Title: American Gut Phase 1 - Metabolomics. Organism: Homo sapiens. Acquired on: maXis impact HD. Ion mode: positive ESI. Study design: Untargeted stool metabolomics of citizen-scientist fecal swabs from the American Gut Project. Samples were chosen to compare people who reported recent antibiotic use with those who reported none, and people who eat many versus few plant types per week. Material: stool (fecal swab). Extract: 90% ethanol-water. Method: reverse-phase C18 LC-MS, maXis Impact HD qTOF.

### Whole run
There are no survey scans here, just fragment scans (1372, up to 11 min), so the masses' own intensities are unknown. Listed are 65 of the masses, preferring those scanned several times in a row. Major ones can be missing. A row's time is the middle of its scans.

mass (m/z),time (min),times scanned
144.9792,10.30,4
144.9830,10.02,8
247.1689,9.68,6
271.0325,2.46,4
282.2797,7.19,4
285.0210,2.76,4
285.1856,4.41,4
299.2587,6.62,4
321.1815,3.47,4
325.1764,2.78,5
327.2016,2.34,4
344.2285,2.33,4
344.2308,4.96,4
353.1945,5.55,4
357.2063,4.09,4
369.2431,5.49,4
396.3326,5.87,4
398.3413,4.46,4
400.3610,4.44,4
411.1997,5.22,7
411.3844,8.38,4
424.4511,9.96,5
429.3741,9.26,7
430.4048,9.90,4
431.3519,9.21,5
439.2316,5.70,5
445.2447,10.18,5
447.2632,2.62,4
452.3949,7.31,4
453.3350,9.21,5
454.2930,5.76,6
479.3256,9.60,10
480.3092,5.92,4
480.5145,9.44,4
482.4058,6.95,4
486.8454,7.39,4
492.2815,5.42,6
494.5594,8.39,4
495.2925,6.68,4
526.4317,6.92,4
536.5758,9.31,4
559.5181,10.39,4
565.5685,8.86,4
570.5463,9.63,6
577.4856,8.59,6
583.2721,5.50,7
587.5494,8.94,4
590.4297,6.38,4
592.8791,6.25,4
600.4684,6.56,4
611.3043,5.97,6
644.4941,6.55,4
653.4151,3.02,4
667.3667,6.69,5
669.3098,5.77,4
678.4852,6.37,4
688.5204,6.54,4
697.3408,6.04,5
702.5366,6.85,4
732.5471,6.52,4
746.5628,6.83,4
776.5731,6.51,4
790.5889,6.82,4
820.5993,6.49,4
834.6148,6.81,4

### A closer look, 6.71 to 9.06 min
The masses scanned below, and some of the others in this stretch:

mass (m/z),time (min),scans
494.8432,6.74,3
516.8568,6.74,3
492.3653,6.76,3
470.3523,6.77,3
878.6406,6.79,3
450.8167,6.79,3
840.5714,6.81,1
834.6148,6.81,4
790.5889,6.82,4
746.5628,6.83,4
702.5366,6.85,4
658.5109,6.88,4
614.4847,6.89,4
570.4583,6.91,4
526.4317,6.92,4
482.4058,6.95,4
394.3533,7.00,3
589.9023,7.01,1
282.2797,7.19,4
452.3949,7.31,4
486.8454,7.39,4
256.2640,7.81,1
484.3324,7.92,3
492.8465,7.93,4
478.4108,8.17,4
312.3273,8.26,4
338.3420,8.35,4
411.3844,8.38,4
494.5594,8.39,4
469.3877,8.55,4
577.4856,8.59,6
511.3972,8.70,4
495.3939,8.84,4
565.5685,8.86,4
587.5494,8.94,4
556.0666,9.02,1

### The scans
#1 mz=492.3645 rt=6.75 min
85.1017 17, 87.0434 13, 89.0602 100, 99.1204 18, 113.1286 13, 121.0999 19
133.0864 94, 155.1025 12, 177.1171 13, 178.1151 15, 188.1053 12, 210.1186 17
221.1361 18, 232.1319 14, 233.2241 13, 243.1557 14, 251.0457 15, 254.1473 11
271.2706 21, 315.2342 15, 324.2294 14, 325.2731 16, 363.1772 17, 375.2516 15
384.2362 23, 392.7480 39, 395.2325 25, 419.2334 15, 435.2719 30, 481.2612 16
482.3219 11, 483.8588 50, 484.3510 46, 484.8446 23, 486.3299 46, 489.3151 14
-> Small ions: 89.0602 C4H9O2+, 87.0434 C4H7O2+, 85.1017 C6H13+. Possible markers: 89.0602 (polyethylene glycol unit). No formula scored well. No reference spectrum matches.

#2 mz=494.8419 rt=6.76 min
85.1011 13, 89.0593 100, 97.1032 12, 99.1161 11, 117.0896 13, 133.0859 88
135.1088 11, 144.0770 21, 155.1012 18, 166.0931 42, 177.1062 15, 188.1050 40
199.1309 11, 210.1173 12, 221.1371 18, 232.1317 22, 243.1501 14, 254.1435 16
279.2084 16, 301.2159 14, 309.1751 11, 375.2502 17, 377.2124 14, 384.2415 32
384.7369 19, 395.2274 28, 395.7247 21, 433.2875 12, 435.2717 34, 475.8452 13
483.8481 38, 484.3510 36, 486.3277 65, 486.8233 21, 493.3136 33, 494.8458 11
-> Small ions: 99.1161 C7H15+, 89.0593 C4H9O2+, 85.1011 C6H13+. Possible markers: 89.0593 (polyethylene glycol unit). No formula scored well. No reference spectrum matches.

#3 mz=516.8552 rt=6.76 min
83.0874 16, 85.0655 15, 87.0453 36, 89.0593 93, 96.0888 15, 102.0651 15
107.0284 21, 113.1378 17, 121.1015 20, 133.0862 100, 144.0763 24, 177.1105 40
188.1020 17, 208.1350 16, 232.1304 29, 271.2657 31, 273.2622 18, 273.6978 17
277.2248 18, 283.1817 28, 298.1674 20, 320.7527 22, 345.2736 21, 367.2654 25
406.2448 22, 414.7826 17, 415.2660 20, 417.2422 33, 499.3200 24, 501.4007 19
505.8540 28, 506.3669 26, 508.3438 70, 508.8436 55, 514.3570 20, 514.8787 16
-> Small ions: 144.0763 C5H10N3O2+, 121.1015 C9H13+, 102.0651 C3H8N3O+, 89.0593 C4H9O2+, 85.0655 C5H9O+. Possible markers: 89.0593 (polyethylene glycol unit). No formula scored well. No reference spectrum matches.

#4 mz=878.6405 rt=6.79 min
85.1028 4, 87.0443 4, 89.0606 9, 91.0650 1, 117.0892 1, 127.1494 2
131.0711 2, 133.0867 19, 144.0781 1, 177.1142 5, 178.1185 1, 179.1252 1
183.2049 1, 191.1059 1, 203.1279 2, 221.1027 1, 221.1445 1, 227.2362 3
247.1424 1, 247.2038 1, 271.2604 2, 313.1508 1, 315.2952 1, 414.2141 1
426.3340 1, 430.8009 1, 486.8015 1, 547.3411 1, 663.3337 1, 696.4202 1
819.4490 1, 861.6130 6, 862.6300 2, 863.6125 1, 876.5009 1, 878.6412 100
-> Precursor loses NH3 to 861.6130. Fragment formulas: 861.6130 C43H89O16+, 87.0443 C4H7O2+. Ion formula probably C43H92NO16+.

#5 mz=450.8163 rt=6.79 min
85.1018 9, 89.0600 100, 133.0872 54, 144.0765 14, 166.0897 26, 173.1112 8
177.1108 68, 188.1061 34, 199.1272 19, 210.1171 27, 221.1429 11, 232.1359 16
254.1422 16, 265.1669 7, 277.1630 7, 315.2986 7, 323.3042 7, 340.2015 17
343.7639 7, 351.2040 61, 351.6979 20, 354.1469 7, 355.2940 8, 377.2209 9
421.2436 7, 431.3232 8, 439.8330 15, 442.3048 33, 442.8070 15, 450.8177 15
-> Small ions: 89.0600 C4H9O2+, 85.1018 C6H13+. Possible markers: 89.0600 (polyethylene glycol unit). No formula scored well. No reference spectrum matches.

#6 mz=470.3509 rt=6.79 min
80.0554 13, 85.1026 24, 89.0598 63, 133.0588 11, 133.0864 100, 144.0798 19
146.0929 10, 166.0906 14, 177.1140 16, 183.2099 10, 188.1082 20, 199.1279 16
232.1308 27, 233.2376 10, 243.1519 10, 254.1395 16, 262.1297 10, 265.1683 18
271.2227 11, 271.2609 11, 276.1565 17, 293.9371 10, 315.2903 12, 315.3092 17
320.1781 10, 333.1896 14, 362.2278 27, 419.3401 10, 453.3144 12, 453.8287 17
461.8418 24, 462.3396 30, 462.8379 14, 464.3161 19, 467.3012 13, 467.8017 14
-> Small ions: 144.0798 C10H10N+, 89.0598 C4H9O2+. Possible markers: 89.0598 (polyethylene glycol unit). No formula scored well. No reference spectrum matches.

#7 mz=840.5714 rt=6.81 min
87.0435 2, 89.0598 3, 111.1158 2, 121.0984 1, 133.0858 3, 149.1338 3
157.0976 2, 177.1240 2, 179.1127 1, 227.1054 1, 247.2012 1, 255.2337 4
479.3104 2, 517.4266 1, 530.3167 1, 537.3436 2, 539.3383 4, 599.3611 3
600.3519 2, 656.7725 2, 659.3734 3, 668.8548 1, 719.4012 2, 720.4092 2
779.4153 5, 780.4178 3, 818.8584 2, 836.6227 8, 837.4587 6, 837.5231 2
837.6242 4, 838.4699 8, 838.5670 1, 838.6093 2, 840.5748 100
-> Small ions: 111.1158 C8H15+, 89.0598 C4H9O2+, 87.0435 C4H7O2+. Possible markers: 89.0598 (polyethylene glycol unit). No formula scored well. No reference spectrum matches.

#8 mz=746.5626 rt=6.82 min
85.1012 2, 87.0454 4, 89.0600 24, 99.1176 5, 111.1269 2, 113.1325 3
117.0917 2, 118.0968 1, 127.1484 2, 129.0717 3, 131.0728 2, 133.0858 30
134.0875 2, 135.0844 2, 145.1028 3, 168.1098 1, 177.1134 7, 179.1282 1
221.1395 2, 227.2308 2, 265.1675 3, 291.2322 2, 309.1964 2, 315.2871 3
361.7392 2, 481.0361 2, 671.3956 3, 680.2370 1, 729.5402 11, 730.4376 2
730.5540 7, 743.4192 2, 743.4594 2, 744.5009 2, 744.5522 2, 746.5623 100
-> Fragments: 99.1176 C7H15+, 89.0600 C4H9O2+. Ion formula probably C37H80NO13+.

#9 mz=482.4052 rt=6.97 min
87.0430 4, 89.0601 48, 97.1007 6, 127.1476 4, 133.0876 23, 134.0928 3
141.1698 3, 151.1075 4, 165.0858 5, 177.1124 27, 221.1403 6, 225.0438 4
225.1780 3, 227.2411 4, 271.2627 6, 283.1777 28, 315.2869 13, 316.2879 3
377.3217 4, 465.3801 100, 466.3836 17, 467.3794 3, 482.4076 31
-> The ion is C25H56NO7+.

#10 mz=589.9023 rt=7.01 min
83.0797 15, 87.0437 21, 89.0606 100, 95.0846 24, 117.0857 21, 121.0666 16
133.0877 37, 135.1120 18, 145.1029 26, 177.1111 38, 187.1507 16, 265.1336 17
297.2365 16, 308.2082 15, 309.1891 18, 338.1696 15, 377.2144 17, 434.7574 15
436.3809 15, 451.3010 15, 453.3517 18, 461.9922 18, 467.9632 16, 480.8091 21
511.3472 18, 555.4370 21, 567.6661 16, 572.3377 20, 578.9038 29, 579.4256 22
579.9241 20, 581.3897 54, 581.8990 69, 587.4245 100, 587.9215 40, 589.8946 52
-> Small ions: 135.1120 C5H15N2O2+, 95.0846 C7H11+, 87.0437 C4H7O2+. No formula scored well. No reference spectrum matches.

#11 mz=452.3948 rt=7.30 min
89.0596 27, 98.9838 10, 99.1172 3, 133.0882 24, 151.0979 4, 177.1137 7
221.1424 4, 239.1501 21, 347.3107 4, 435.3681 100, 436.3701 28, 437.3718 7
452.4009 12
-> The ion is C24H54NO6+.

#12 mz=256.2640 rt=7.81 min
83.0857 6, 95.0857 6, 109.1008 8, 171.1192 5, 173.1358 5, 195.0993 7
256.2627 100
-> The ion is C16H34NO+.

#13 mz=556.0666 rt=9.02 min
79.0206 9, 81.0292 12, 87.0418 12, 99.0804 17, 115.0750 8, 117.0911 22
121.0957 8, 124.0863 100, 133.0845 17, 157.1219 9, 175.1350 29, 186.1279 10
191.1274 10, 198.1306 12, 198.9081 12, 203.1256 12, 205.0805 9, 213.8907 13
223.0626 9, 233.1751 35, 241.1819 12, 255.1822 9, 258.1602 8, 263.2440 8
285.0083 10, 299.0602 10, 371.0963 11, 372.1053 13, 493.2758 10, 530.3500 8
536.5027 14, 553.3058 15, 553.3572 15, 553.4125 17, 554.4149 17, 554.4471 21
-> Small ions: 124.0863 C6H10N3+, 117.0911 C6H13O2+. No formula scored well. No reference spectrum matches.

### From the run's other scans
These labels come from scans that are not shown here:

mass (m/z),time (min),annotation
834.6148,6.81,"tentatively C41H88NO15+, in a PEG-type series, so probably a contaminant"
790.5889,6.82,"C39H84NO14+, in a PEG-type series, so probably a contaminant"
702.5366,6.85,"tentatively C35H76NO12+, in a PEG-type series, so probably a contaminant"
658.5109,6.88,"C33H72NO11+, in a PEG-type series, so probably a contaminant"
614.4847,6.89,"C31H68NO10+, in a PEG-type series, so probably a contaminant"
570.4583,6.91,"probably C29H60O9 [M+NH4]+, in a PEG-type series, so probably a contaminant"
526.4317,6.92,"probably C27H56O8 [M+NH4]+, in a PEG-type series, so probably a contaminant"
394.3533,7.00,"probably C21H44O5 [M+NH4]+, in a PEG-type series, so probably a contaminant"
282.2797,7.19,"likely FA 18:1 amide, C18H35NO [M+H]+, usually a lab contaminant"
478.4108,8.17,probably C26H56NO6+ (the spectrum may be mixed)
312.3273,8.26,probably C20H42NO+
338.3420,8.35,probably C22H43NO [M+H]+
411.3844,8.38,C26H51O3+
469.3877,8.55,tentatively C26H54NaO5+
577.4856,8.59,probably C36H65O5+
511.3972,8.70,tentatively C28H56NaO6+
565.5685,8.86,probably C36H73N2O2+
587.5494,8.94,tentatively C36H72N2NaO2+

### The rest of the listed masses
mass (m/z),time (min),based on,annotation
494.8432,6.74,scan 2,unknown
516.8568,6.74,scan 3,unknown
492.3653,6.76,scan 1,unknown
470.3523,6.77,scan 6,unknown
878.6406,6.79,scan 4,"tentatively C43H92NO16+, in a PEG-type series, so probably a contaminant"
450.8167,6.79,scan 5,unknown
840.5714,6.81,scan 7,unknown
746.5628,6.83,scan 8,"tentatively C37H80NO13+, in a PEG-type series, so probably a contaminant"
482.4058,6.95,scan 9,"C25H56NO7+, in a PEG-type series, so probably a contaminant"
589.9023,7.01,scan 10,unknown
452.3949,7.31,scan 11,C24H54NO6+
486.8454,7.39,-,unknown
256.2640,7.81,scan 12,C16H34NO+
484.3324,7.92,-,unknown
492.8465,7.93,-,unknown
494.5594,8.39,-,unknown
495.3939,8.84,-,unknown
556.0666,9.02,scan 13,unknown